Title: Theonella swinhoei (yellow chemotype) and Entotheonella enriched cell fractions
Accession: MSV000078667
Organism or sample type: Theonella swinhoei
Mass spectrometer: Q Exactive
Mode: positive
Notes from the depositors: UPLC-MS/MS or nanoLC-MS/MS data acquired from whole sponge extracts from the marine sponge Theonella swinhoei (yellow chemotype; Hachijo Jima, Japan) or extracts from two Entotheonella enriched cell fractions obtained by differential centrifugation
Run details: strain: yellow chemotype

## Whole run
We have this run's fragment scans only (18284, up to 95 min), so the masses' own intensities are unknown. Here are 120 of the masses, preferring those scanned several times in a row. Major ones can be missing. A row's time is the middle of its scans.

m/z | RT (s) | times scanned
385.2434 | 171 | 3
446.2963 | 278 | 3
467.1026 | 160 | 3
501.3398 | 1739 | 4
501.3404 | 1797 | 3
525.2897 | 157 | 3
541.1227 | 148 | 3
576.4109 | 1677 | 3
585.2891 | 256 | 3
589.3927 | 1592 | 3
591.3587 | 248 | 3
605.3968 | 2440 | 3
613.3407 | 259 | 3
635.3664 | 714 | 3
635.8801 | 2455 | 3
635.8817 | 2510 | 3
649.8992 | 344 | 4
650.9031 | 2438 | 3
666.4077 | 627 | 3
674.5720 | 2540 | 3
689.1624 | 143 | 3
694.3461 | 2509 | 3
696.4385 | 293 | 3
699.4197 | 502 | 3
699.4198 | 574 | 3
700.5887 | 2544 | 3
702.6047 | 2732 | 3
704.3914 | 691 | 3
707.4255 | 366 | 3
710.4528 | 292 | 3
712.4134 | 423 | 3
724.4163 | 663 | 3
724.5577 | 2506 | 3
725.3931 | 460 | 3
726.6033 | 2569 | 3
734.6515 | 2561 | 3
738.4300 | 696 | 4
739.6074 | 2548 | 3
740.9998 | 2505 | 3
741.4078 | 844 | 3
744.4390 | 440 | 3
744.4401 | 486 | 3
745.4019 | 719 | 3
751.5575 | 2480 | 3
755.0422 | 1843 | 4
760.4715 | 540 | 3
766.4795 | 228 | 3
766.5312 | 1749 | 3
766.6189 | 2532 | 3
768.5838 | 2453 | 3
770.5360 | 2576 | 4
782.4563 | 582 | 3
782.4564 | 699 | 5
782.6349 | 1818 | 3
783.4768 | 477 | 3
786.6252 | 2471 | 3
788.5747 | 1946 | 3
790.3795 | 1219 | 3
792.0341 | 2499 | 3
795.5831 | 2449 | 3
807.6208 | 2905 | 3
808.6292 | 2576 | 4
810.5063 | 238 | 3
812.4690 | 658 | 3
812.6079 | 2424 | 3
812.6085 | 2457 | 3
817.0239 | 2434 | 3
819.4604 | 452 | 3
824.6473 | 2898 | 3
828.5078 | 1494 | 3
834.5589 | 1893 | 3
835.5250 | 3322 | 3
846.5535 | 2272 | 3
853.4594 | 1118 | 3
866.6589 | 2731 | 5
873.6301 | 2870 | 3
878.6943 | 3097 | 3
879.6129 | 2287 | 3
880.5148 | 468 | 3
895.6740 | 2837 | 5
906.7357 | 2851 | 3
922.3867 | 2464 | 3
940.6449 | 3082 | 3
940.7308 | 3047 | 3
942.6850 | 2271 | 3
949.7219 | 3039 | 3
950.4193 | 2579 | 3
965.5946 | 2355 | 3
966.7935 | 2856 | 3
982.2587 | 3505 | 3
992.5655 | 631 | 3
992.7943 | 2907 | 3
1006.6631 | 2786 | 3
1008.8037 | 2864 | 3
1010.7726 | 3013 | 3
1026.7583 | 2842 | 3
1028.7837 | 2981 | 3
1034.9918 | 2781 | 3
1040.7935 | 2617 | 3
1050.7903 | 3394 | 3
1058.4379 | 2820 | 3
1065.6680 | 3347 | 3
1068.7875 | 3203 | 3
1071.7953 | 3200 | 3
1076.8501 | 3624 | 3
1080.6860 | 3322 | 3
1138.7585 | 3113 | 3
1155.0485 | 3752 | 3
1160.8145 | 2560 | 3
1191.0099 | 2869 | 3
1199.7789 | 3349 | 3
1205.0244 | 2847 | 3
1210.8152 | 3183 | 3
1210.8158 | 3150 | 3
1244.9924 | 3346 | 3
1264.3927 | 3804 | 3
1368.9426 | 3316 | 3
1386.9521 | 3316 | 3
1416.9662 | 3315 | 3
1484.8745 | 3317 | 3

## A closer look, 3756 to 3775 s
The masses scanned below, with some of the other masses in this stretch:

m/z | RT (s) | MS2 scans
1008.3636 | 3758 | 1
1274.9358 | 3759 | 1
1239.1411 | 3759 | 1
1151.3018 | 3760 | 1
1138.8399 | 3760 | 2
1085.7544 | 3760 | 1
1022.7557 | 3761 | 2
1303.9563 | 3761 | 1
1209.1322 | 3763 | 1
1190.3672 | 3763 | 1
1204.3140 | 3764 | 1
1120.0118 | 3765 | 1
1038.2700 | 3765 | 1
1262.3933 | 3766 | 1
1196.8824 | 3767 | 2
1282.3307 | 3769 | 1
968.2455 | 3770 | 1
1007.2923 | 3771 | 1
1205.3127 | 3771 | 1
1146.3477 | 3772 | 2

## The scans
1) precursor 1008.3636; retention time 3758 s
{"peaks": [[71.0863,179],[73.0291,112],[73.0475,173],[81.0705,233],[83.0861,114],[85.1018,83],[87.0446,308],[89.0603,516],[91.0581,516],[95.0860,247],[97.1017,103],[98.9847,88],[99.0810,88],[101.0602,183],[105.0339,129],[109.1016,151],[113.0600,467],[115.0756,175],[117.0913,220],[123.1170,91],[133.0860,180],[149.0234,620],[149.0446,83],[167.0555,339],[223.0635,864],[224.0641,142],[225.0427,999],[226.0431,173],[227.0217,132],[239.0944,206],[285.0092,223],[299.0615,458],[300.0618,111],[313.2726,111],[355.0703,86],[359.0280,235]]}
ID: By mass alone: 97.1017 C7H13+, 89.0603 C4H9O2+, 87.0446 C4H7O2+, 85.1018 C6H13+, 83.0861 C6H11+, 81.0705 C6H9+, 73.0291 C3H5O2+, 71.0863 C5H11+.

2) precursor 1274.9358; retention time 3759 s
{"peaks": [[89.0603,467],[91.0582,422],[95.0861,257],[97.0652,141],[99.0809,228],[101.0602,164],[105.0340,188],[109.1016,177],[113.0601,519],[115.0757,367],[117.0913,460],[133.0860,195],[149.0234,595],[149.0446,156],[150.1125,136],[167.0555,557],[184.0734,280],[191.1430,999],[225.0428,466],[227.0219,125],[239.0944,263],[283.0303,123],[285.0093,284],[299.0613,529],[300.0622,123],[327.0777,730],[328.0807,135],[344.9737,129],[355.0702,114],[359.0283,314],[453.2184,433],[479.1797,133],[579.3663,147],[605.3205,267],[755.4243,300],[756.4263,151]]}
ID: By mass alone: 150.1125 C6H16NO3+, 89.0603 C4H9O2+.

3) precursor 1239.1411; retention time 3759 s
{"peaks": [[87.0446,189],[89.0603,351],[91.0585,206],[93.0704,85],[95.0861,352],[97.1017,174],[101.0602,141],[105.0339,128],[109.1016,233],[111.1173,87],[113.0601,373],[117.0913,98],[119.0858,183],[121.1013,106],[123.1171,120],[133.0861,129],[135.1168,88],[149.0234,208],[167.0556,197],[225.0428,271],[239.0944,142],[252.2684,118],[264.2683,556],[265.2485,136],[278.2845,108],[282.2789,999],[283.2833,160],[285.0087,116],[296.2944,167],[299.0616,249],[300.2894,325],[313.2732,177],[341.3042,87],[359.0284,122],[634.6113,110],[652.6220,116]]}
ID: By mass alone: 111.1173 C8H15+, 97.1017 C7H13+, 89.0603 C4H9O2+, 87.0446 C4H7O2+.

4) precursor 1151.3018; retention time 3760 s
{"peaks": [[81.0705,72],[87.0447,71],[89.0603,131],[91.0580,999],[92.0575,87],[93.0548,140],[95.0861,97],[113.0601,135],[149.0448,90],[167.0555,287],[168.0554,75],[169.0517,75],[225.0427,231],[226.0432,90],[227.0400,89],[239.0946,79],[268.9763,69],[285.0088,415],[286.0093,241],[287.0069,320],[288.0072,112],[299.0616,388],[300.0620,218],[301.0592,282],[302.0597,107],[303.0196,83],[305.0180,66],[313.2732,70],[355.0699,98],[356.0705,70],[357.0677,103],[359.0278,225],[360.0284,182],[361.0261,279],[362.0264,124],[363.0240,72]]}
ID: By mass alone: 93.0548 C3H9O3+, 89.0603 C4H9O2+, 87.0447 C4H7O2+, 81.0705 C6H9+.

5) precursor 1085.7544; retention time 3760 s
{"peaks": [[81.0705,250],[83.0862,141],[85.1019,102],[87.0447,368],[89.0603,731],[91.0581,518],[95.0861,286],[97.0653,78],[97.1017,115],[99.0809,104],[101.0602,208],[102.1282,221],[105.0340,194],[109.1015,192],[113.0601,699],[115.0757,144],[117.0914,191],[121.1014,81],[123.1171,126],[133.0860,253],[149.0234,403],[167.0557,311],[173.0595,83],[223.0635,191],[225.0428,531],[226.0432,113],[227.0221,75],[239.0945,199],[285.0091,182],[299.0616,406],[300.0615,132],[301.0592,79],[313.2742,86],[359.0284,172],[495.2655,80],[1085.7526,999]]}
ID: By mass alone: 102.1282 C6H16N+, 97.1017 C7H13+, 89.0603 C4H9O2+, 87.0447 C4H7O2+, 85.1019 C6H13+, 83.0862 C6H11+, 81.0705 C6H9+.

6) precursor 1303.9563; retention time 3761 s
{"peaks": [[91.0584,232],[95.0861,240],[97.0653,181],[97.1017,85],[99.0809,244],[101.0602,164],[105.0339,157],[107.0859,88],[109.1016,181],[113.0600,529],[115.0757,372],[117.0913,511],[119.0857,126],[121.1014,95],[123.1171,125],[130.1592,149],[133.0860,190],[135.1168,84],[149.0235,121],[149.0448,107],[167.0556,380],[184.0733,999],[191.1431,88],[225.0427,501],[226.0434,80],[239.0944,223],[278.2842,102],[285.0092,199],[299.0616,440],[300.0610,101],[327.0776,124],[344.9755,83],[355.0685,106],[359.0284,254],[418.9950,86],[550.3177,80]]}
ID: By mass alone: 130.1592 C8H20N+, 97.1017 C7H13+.

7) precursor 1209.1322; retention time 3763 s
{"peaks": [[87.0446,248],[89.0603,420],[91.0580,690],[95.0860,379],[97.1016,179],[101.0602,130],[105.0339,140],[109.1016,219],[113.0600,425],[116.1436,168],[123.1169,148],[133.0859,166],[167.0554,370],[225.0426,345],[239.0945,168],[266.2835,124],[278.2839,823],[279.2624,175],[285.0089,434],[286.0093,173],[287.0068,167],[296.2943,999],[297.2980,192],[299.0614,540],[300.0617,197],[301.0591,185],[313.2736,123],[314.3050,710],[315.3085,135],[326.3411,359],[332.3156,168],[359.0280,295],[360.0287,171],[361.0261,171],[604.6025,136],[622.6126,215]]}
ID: By mass alone: 116.1436 C7H18N+, 97.1016 C7H13+, 89.0603 C4H9O2+, 87.0446 C4H7O2+.

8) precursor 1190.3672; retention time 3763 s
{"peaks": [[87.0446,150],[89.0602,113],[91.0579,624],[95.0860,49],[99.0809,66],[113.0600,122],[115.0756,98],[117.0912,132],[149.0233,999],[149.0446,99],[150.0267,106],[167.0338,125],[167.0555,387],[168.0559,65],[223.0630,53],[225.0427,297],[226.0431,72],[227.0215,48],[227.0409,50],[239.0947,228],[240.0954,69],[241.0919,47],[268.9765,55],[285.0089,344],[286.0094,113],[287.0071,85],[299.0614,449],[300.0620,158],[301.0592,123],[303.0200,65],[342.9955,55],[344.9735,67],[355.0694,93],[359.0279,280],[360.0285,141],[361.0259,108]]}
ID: By mass alone: 89.0602 C4H9O2+, 87.0446 C4H7O2+.

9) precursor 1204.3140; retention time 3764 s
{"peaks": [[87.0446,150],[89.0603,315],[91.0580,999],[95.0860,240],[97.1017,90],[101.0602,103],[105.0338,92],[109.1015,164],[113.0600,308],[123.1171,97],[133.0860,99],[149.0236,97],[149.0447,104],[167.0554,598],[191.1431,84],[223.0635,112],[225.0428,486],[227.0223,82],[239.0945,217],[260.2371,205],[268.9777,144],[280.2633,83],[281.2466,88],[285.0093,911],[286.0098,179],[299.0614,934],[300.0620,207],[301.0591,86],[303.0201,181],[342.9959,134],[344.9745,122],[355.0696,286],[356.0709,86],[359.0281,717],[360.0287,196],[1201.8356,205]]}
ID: Likely siloxane background ion.

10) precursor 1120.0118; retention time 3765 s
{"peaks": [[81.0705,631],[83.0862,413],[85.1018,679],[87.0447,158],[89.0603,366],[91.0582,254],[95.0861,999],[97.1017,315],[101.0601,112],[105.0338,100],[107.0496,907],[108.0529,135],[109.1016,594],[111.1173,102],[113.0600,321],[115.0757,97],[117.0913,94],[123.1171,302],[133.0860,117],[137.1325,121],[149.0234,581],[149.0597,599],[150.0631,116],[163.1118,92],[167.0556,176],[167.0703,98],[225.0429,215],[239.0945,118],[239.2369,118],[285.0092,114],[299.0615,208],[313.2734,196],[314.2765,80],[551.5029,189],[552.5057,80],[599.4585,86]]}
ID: By mass alone: 111.1173 C8H15+, 97.1017 C7H13+, 89.0603 C4H9O2+, 87.0447 C4H7O2+, 85.1018 C6H13+, 83.0862 C6H11+, 81.0705 C6H9+.

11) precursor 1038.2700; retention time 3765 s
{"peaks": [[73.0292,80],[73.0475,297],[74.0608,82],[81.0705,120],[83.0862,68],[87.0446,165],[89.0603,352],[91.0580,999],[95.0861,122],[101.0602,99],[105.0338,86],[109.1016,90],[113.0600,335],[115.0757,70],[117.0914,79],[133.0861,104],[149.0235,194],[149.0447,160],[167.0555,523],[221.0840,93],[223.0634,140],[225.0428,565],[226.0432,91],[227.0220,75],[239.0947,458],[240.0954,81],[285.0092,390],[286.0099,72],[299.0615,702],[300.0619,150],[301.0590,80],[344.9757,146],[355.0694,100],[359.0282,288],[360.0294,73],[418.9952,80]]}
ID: Likely siloxane background ion.

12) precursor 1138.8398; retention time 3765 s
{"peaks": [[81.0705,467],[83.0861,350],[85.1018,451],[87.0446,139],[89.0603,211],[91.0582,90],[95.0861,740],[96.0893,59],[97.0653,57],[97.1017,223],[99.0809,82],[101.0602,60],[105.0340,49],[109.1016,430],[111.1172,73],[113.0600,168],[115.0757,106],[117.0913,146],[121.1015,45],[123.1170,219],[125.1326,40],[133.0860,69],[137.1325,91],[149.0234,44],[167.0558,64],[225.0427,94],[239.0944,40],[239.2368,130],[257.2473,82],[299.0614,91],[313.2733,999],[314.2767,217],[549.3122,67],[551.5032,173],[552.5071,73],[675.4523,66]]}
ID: Tentative composition C57H120NO20+. This spectrum alone may not be enough to confirm it.
Annotated peaks: 675.4523 C32H67O14+ | 313.2733 C19H37O3+ | 257.2473 C16H33O2+ | 239.2368 C16H31O+ | 167.0558 C5H11O6+ | 137.1325 C10H17+ | 125.1326 C9H17+ | 123.1170 C9H15+ | 121.1015 C9H13+ | 117.0913 C6H13O2+ | 115.0757 C6H11O2+ | 113.0600 C6H9O2+ | 111.1172 C8H15+ | 109.1016 C8H13+ | 105.0340 C7H5O+ | 101.0602 C5H9O2+ | 99.0809 C6H11O+ | 97.1017 C7H13+ | 97.0653 C6H9O+ | 95.0861 C7H11+ | 89.0603 C4H9O2+ | 87.0446 C4H7O2+ | 85.1018 C6H13+ | 83.0861 C6H11+ | 81.0705 C6H9+
Possible structures for C57H116O20 [M+NH4]+ (probability): CC(O)COC(C)COC(C)COC(C)COC(C)COC(C)COC(C)COC(C)COC(C)COC(C)COC(C)COC(C)COC(C)COC(C)COC(C)COC(C)COC(C)COC(C)COC(C)CO, p=0.30 | something else, p=0.70

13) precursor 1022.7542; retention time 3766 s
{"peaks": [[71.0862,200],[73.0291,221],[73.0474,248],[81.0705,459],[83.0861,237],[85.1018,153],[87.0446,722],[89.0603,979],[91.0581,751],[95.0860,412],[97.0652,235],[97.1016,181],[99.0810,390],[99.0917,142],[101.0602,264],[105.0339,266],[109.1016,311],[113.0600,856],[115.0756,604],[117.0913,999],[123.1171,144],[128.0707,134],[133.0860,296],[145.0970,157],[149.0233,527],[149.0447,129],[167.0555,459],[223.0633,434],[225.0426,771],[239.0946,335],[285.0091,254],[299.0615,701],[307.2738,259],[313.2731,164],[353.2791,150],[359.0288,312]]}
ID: Tentative composition C51H108NO18+. This spectrum alone may not be enough to confirm it.
Annotated peaks: 313.2731 C19H37O3+ | 285.0091 C7H9O12+ | 167.0555 C5H11O6+ | 149.0447 C5H9O5+ | 123.1171 C9H15+ | 117.0913 C6H13O2+ | 115.0756 C6H11O2+ | 113.0600 C6H9O2+ | 109.1016 C8H13+ | 105.0339 C7H5O+ | 101.0602 C5H9O2+ | 99.0810 C6H11O+ | 97.1016 C7H13+ | 97.0652 C6H9O+ | 95.0860 C7H11+ | 89.0603 C4H9O2+ | 87.0446 C4H7O2+ | 85.1018 C6H13+ | 83.0861 C6H11+ | 81.0705 C6H9+ | 73.0291 C3H5O2+ | 71.0862 C5H11+

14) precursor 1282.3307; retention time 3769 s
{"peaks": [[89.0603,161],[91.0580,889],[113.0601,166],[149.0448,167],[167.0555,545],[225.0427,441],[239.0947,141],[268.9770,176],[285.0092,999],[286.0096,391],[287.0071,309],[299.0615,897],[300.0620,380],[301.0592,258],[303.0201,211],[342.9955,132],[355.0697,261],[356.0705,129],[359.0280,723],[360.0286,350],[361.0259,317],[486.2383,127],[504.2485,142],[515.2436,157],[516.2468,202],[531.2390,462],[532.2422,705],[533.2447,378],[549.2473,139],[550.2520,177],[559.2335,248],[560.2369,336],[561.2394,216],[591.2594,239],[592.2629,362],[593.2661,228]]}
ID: Tentative composition C63H58Cl2N9O17+.
Annotated peaks: 113.0601 C6H9O2+

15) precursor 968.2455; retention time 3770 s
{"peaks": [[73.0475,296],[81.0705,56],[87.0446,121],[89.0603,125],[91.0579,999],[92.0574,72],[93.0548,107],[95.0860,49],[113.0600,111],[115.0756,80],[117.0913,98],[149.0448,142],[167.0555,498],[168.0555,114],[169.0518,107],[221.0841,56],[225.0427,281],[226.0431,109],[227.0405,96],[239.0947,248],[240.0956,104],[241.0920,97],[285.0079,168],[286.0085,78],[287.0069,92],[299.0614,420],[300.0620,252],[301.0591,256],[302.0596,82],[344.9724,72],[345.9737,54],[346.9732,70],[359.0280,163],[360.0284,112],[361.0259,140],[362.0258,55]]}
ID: By mass alone: 93.0548 C3H9O3+, 89.0603 C4H9O2+, 87.0446 C4H7O2+, 81.0705 C6H9+.

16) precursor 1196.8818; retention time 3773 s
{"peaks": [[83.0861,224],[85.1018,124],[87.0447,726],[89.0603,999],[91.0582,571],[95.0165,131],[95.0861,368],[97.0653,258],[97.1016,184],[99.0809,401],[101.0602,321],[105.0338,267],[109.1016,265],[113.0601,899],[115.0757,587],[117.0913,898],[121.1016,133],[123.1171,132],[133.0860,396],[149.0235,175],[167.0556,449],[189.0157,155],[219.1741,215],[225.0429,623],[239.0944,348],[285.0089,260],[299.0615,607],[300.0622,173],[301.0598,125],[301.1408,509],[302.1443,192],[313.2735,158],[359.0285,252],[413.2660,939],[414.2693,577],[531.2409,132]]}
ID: Tentative composition C60H126NO21+. This spectrum alone may not be enough to confirm it.
Annotated peaks: 413.2660 C26H37O4+ | 313.2735 C19H37O3+ | 285.0089 C7H9O12+ | 219.1741 C15H23O+ | 167.0556 C5H11O6+ | 123.1171 C9H15+ | 121.1016 C9H13+ | 117.0913 C6H13O2+ | 115.0757 C6H11O2+ | 113.0601 C6H9O2+ | 109.1016 C8H13+ | 105.0338 C7H5O+ | 101.0602 C5H9O2+ | 99.0809 C6H11O+ | 97.1016 C7H13+ | 97.0653 C6H9O+ | 95.0861 C7H11+ | 89.0603 C4H9O2+ | 87.0447 C4H7O2+ | 85.1018 C6H13+ | 83.0861 C6H11+

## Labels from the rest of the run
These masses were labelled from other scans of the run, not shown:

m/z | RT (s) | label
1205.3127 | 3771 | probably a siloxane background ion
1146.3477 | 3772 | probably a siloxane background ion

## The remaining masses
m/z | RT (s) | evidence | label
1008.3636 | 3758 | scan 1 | unassigned
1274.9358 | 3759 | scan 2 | unassigned
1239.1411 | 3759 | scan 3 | unassigned
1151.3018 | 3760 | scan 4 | unassigned
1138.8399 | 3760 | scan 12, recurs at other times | tentatively C57H120NO20+ (perhaps background, or a peak's tail)
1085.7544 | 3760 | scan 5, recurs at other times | unassigned (perhaps background, or a peak's tail)
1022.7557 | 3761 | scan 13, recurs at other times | tentatively C51H108NO18+ (perhaps background, or a peak's tail)
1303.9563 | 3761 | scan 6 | unassigned
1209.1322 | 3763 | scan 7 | unassigned
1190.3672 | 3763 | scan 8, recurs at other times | unassigned (perhaps background, or a peak's tail)
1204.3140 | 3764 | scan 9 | probably a siloxane background ion
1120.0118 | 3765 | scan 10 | unassigned
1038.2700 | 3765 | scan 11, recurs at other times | probably a siloxane background ion (perhaps background, or a peak's tail)
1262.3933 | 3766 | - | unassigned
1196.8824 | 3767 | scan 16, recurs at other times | tentatively C60H126NO21+ (perhaps background, or a peak's tail)
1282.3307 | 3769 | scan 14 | tentatively C63H58Cl2N9O17+
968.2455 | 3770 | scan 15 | unassigned
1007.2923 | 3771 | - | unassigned